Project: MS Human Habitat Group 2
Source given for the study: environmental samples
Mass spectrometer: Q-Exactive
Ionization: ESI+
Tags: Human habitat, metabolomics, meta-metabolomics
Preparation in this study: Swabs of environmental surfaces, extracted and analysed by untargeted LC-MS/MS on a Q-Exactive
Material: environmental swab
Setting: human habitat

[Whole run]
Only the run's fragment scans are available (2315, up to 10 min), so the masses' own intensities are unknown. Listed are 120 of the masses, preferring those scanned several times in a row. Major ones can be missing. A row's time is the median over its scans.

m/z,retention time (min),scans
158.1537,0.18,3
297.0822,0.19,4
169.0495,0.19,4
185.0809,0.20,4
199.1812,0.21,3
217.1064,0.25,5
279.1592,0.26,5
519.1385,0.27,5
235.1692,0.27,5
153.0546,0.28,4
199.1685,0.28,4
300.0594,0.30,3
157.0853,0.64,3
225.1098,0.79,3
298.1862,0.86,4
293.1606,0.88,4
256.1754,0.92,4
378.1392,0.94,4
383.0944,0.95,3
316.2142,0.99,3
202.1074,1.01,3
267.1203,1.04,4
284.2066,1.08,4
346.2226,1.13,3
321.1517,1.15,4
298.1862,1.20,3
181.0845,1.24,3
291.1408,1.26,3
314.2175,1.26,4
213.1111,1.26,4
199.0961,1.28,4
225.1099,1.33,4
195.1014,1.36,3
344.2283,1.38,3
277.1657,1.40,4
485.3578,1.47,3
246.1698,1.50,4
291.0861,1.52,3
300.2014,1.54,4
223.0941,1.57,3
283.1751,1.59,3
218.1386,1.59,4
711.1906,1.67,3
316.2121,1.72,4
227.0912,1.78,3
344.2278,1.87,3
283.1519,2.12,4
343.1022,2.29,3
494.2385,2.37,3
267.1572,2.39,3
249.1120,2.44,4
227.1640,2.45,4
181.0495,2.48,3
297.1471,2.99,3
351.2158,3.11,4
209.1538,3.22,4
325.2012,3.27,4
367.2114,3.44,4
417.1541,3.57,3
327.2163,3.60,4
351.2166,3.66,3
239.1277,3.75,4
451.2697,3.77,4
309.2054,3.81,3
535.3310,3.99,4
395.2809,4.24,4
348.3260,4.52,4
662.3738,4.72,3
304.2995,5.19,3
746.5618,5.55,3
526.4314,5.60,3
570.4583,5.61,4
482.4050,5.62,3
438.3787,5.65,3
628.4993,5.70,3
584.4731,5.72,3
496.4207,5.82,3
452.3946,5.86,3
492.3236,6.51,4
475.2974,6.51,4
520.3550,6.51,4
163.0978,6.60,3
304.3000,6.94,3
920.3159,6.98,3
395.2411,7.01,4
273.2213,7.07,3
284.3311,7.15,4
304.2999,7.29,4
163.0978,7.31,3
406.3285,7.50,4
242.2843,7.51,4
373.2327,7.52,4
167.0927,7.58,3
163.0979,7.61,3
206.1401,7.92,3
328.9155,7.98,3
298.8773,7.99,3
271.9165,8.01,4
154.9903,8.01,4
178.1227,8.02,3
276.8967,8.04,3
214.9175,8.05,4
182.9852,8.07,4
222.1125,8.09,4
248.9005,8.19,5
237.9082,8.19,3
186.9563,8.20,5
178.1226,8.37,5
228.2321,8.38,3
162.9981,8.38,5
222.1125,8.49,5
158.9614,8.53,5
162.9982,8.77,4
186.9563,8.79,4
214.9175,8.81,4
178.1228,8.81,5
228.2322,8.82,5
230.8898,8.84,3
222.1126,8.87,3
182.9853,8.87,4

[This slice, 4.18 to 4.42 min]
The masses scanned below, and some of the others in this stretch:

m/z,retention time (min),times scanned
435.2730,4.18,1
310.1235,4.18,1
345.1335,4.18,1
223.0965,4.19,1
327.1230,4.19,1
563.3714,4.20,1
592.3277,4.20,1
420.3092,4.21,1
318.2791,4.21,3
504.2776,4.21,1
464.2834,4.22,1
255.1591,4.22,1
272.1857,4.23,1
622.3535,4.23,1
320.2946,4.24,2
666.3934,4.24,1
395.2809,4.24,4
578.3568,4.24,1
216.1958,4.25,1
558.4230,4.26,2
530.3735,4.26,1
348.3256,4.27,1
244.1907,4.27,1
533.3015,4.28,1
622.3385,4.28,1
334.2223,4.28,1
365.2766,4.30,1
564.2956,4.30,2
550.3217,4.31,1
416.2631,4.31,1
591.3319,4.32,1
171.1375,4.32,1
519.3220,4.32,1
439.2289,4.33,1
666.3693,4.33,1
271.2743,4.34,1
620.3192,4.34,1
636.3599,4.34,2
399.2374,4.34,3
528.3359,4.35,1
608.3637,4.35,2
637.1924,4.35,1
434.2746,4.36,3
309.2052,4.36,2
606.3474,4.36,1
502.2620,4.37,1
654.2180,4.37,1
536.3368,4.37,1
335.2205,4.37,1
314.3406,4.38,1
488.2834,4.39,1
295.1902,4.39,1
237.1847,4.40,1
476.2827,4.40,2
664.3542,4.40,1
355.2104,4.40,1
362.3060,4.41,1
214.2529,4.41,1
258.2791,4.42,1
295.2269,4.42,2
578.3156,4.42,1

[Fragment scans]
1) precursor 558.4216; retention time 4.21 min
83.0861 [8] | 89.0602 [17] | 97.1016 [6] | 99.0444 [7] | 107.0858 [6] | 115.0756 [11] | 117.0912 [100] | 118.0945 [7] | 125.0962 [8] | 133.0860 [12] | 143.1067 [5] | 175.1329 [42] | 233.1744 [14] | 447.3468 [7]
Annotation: Likely PPG (9), CC(O)COC(C)COC(C)COC(C)COC(C)COC(C)COC(C)COC(C)COC(C)CO (C27H56O10, [M+NH4]+).
Candidates for C27H56O10 [M+NH4]+, with the chance of each: PPG (9), CC(O)COC(C)COC(C)COC(C)COC(C)COC(C)COC(C)COC(C)COC(C)CO (0.81) | none of these (0.19)

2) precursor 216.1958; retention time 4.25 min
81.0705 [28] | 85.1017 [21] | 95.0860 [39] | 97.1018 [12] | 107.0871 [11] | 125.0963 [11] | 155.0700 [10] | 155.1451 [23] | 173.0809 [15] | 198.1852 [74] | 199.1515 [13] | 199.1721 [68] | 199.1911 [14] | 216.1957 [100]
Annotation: Tentative composition C12H26NO2+. This ion alone may not settle the call.

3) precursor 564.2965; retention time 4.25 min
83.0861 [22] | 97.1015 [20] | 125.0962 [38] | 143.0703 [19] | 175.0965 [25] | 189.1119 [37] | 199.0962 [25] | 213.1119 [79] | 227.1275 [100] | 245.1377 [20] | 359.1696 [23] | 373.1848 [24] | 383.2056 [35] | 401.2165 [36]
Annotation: Small ions: 125.0962 C8H13O+, 97.1015 C7H13+, 83.0861 C6H11+.

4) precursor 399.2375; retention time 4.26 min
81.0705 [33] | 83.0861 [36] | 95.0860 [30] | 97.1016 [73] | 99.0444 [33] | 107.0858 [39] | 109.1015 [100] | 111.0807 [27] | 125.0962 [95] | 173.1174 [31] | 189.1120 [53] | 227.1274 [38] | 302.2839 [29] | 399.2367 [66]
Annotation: Fragment formulas: 125.0962 C8H13O+, 109.1015 C8H13+. C21H35O7+; most likely C21H34O7 as [M+H]+. No structure assigned.

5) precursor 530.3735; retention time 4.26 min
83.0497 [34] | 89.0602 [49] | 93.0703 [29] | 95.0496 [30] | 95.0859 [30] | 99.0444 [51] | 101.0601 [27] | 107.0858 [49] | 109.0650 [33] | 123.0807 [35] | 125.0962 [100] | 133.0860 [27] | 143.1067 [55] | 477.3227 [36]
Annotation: Small ions: 125.0962 C8H13O+, 123.0807 C8H11O+, 107.0858 C8H11+, 99.0444 C5H7O2+, 89.0602 C4H9O2+.

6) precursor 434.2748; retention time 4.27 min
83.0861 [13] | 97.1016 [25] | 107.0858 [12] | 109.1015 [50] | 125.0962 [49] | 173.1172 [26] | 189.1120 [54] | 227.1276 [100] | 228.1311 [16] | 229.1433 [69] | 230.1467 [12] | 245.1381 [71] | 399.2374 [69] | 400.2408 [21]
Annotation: Fragments: 399.2374 C21H35O7+, 245.1381 C12H21O5+, 227.1276 C12H19O4+. C21H40NO8+; most likely C21H36O8 as [M+NH4]+. No structure assigned.

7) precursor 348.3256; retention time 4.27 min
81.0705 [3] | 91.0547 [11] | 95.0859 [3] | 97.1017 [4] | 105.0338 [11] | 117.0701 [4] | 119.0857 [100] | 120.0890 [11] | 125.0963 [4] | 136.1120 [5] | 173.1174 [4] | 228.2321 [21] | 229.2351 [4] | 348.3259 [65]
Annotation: Ion formula C23H42NO+; adduct and structure open. Class: Benzene and substituted derivatives. A better scan would help confirm this.

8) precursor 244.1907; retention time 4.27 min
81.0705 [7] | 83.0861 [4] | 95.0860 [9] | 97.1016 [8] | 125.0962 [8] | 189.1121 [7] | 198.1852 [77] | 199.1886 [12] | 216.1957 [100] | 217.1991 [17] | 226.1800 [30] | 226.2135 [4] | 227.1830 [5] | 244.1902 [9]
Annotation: Ion formula C13H26NO3+; adduct and structure open.

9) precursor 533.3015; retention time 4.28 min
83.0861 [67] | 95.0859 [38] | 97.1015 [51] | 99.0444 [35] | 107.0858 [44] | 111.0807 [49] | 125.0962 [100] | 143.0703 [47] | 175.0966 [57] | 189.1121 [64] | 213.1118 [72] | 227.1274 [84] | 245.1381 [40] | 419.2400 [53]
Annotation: Small ions: 125.0962 C8H13O+, 111.0807 C7H11O+, 107.0858 C8H11+, 97.1015 C7H13+, 83.0861 C6H11+.

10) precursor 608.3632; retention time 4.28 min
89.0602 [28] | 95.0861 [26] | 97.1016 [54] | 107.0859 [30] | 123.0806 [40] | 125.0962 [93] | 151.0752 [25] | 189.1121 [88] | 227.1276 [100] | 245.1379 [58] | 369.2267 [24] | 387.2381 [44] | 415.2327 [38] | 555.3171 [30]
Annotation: Tentative composition C29H54NO12+.

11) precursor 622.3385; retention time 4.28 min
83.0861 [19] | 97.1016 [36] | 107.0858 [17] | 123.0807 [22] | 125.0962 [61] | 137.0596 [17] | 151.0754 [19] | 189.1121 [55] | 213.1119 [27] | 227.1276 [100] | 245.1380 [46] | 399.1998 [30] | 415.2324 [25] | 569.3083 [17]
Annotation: Candidate ion formulas, none certain: C36H48NO8+ 0.30. Small ions: 125.0962 C8H13O+, 123.0807 C8H11O+, 107.0858 C8H11+, 97.1016 C7H13+, 83.0861 C6H11+.

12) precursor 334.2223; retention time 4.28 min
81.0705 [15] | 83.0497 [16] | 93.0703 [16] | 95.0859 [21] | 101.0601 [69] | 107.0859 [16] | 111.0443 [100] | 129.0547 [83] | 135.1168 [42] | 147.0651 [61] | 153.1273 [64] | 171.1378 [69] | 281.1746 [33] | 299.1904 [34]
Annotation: Assigned ions: 129.0547 C6H9O3+, 111.0443 C6H7O2+. C16H32NO6+; most likely C16H28O6 as [M+NH4]+. No structure assigned.
Candidates for C16H28O6 [M+NH4]+, with the chance of each: O=C(O)CCCCCCCCCOC(=O)CCCCC(=O)O (in silico) (0.17) | none of these (0.83)

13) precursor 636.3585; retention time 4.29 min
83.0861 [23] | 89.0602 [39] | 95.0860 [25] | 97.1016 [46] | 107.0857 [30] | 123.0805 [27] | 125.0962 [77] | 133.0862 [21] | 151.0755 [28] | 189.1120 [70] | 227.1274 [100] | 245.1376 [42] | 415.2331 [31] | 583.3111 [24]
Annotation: C30H54NO13+; most likely C30H50O13 as [M+NH4]+. No structure assigned.

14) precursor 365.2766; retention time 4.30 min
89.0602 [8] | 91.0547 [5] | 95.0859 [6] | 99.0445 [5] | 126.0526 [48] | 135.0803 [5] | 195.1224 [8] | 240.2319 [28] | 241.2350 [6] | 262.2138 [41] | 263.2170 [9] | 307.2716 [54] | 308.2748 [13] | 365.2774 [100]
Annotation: Likely Lauramidopropyl betaine, CCCCCCCCCCCC(=O)NCCC[N+](C)(C)CC(=O)[O-] or a close isomer (C19H38N2O3, [M+Na]+).

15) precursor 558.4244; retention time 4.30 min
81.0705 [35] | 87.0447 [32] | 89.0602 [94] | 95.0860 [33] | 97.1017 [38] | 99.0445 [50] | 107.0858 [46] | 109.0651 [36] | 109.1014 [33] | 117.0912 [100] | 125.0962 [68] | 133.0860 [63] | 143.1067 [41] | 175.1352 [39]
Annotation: Tentative composition C27H60NO10+. A better scan would help confirm this.

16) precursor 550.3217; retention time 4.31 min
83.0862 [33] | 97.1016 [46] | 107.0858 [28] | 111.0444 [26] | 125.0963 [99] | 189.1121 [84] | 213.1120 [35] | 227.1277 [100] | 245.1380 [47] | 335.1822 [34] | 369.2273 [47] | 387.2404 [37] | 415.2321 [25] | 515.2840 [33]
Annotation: Tentative composition C24H49NNaO11+. This ion alone may not settle the call.

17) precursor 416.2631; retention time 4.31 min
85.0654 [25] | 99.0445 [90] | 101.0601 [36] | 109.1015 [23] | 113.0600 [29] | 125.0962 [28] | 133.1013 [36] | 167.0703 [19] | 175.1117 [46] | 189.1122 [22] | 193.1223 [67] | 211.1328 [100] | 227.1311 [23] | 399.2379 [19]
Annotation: Elutes with scan 4, and together they fit one molecule, C21H34O7, as [M+H]+ there and [M+NH4]+ here. The ion is then C21H38NO7+.

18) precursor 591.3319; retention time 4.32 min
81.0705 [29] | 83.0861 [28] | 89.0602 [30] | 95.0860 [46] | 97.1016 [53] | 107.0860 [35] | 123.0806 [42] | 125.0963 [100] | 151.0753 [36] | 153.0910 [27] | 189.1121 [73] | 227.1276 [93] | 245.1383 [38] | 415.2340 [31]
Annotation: Small ions: 125.0963 C8H13O+, 123.0806 C8H11O+, 107.0860 C8H11+, 97.1016 C7H13+, 95.0860 C7H11+.

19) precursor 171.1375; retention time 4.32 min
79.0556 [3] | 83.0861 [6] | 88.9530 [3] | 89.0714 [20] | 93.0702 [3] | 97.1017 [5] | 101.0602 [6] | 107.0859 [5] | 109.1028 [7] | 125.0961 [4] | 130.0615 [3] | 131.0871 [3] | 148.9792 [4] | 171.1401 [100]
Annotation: Mass differences fit C2H6O to 125.0961. Small ions: 125.0961 C8H13O+, 101.0602 C5H9O2+, 97.1017 C7H13+, 83.0861 C6H11+.

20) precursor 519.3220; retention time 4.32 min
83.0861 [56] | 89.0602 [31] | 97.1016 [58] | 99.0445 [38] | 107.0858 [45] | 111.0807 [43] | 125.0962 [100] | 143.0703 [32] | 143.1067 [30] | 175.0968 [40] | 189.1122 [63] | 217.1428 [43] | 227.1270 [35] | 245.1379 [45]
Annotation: Candidate ion formulas, none certain: C24H47N4O6S+ 0.12. Small ions: 125.0962 C8H13O+, 111.0807 C7H11O+, 107.0858 C8H11+, 97.1016 C7H13+, 83.0861 C6H11+.

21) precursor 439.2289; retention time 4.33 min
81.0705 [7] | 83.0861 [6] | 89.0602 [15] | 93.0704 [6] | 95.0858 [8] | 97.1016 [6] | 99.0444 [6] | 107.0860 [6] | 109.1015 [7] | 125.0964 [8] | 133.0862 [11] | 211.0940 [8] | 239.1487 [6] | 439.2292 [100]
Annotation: Elutes with scan 6, and together they fit one molecule, C21H36O8, as [M+NH4]+ there and [M+Na]+ here. The ion is then C21H36NaO8+.

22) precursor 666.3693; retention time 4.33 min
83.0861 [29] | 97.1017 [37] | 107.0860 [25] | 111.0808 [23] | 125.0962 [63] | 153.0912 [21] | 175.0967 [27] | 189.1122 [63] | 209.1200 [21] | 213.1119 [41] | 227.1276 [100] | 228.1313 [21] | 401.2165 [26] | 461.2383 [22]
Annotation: Assigned product ions: 227.1276 C12H19O4+, 189.1122 C9H17O4+, 125.0962 C8H13O+. Tentative composition C31H56NO14+.

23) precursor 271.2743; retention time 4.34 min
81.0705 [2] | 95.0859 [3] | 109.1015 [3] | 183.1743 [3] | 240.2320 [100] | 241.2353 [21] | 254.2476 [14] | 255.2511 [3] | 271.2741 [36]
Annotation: Assigned ions: 254.2476 C16H32NO+, 240.2320 C15H30NO+. [M+H]+ of C16H34N2O; a weak lead is N-[3-(methylamino)propyl]dodecanamide, CCCCCCCCCCCC(=O)NCCCNC or something close to it.

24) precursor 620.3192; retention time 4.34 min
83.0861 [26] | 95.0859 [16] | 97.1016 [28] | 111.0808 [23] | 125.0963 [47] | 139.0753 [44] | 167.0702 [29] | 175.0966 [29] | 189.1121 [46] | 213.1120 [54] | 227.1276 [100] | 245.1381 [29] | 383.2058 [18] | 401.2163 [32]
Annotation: Candidate ion formulas, none certain: C29H51NO11P+ 0.35. Small ions: 125.0963 C8H13O+, 111.0808 C7H11O+, 97.1016 C7H13+, 95.0859 C7H11+, 83.0861 C6H11+.

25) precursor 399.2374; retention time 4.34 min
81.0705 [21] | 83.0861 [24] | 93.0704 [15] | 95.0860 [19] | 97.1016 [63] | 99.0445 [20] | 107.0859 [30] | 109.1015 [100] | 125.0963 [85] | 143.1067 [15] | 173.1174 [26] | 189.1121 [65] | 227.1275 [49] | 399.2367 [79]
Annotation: Comes out with scan 6, and the two masses fit one molecule, C21H36O8, as [M+NH4]+ there and [M+H-H2O]+ here. So this ion is probably C21H35O7+.

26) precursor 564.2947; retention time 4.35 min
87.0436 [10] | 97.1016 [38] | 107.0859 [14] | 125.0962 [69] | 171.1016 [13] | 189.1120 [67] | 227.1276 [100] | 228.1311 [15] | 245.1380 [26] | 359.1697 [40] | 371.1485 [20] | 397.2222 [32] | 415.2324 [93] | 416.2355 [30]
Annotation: Small ions: 125.0962 C8H13O+, 107.0859 C8H11+, 97.1016 C7H13+, 87.0436 C4H7O2+.

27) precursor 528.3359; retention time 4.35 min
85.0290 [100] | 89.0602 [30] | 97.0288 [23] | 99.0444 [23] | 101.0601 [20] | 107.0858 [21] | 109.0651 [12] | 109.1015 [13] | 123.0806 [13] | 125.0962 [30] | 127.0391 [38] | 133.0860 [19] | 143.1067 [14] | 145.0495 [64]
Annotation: [M+NH4]+ of C24H46O11; a weak lead is CCCCCCCCCCCCOC1OC(CO)C(OC2OC(CO)C(O)C(O)C2O)C(O)C1O or something close to it.

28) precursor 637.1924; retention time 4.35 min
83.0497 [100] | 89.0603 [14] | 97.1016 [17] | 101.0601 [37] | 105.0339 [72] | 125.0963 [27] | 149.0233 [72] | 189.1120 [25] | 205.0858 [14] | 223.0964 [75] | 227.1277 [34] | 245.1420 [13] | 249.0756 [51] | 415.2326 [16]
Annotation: Tentative composition C33H33O13+. This ion alone may not settle the call.

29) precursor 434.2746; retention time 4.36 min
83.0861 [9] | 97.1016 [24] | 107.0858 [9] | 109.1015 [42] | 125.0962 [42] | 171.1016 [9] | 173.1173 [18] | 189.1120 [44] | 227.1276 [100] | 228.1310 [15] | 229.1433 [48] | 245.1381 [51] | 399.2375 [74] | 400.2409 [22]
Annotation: Assigned ions: 399.2375 C21H35O7+, 227.1276 C12H19O4+. C21H40NO8+; most likely C21H36O8 as [M+NH4]+. No structure assigned.

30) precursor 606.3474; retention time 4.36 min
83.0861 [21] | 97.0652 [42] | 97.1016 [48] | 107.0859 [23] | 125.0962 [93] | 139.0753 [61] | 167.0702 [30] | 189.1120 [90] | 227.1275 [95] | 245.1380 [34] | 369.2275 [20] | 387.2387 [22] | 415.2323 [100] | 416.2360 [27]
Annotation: Tentative composition C29H52NO12+.

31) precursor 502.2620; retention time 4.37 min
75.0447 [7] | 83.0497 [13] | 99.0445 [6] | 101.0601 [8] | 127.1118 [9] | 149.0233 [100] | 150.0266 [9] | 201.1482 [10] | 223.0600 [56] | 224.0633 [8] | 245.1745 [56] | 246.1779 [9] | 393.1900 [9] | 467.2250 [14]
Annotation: Ion formula C22H41NNaO10+; adduct and structure open. This ion alone may not settle the call.

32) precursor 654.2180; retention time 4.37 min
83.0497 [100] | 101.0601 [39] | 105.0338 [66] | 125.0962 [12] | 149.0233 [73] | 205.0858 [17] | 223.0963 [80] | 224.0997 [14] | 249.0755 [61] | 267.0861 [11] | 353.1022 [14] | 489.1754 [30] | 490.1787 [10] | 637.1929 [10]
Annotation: C33H36NO13+; most likely C33H32O13 as [M+NH4]+. No structure assigned.

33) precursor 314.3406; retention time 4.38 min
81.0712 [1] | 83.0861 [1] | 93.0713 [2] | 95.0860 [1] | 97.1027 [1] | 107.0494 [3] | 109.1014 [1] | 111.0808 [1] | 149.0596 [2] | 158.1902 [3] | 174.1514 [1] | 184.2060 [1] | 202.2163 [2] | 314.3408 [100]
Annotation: Small ions: 158.1902 C10H24N+, 111.0808 C7H11O+, 107.0494 C7H7O+, 95.0860 C7H11+, 83.0861 C6H11+.

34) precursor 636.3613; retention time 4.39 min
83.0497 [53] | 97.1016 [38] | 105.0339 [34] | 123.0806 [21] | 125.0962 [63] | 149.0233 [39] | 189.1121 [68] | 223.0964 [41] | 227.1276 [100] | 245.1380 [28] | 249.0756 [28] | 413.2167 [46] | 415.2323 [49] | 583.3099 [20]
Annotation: Fragments: 227.1276 C12H19O4+, 189.1121 C9H17O4+. C30H54NO13+; most likely C30H50O13 as [M+NH4]+. No structure assigned.

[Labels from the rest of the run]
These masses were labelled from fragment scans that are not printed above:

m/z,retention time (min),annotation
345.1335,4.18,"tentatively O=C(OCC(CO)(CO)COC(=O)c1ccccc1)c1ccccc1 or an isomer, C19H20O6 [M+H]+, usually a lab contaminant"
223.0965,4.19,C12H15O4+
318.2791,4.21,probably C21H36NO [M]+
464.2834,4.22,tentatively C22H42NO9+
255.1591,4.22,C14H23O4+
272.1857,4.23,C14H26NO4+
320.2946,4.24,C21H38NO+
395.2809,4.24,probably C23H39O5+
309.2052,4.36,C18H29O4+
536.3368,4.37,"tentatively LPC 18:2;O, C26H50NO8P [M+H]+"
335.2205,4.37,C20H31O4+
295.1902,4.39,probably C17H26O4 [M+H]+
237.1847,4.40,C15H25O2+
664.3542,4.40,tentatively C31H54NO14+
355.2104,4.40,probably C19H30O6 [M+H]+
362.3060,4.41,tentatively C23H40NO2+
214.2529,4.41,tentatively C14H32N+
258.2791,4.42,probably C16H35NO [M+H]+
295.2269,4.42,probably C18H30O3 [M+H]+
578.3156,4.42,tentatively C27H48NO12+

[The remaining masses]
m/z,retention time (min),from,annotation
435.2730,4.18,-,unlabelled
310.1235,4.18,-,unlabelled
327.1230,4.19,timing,"probably [M+H-H2O]+ of the molecule that gives 345.1335 (tentatively O=C(OCC(CO)(CO)COC(=O)c1ccccc1)c1ccccc1 or an isomer), usually a lab contaminant"
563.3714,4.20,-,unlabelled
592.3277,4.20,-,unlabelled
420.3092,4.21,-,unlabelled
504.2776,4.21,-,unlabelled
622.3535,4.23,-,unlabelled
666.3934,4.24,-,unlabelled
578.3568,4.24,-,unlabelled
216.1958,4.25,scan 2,tentatively C12H26NO2+
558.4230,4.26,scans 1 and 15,"likely PPG (9), C27H56O10 [M+NH4]+, usually a lab contaminant"
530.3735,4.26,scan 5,unlabelled
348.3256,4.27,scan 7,probably C23H42NO+
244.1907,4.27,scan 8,C13H26NO3+
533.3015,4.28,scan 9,unlabelled
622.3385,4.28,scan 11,unlabelled
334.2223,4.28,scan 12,probably C16H28O6 [M+NH4]+
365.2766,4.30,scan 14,"likely Lauramidopropyl betaine or an isomer, C19H38N2O3 [M+Na]+, usually a lab contaminant"
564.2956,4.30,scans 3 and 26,unlabelled
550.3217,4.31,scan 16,tentatively C24H49NNaO11+
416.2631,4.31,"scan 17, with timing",probably [M+NH4]+ of the molecule that gives 399.2374 (C21H34O7)
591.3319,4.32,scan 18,unlabelled
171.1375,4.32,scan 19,unlabelled
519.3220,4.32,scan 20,unlabelled
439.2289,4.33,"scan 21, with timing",probably [M+Na]+ of the molecule that gives 434.2746 (C21H36O8)
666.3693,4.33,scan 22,tentatively C31H56NO14+
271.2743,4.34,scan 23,"tentatively N-[3-(methylamino)propyl]dodecanamide or an isomer, C16H34N2O [M+H]+, usually a lab contaminant"
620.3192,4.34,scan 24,unlabelled
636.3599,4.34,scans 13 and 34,probably C30H50O13 [M+NH4]+
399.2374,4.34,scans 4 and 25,probably C21H34O7 [M+H]+
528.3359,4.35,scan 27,"tentatively CCCCCCCCCCCCOC1OC(CO)C(OC2OC(CO)C(O)C(O)C2O)C(O)C1O or an isomer, C24H46O11 [M+NH4]+, usually a lab contaminant"
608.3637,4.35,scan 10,tentatively C29H54NO12+
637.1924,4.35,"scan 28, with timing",probably [M+H]+ of the molecule that gives 654.2180 (C33H32O13)
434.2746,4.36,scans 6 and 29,probably C21H36O8 [M+NH4]+
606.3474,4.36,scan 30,tentatively C29H52NO12+
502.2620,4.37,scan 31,probably C22H41NNaO10+
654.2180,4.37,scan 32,probably C33H32O13 [M+NH4]+
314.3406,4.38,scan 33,unlabelled
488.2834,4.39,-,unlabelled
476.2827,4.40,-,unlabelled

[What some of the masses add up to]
- At 4.18 min, 2 masses probably come from one molecule, tentatively O=C(OCC(CO)(CO)COC(=O)c1ccccc1)c1ccccc1 or an isomer (C19H20O6), usually a lab contaminant: 345.1335 [M+H]+ and 327.1230 [M+H-H2O]+.
- At 4.34 min, 2 masses probably come from one molecule, C21H34O7: 399.2374 [M+H]+ and 416.2631 [M+NH4]+.
- At 4.36 min, 2 masses probably come from one molecule, C21H36O8: 434.2746 [M+NH4]+ and 439.2289 [M+Na]+.
- At 4.37 min, 2 masses probably come from one molecule, C33H32O13: 654.2180 [M+NH4]+ and 637.1924 [M+H]+.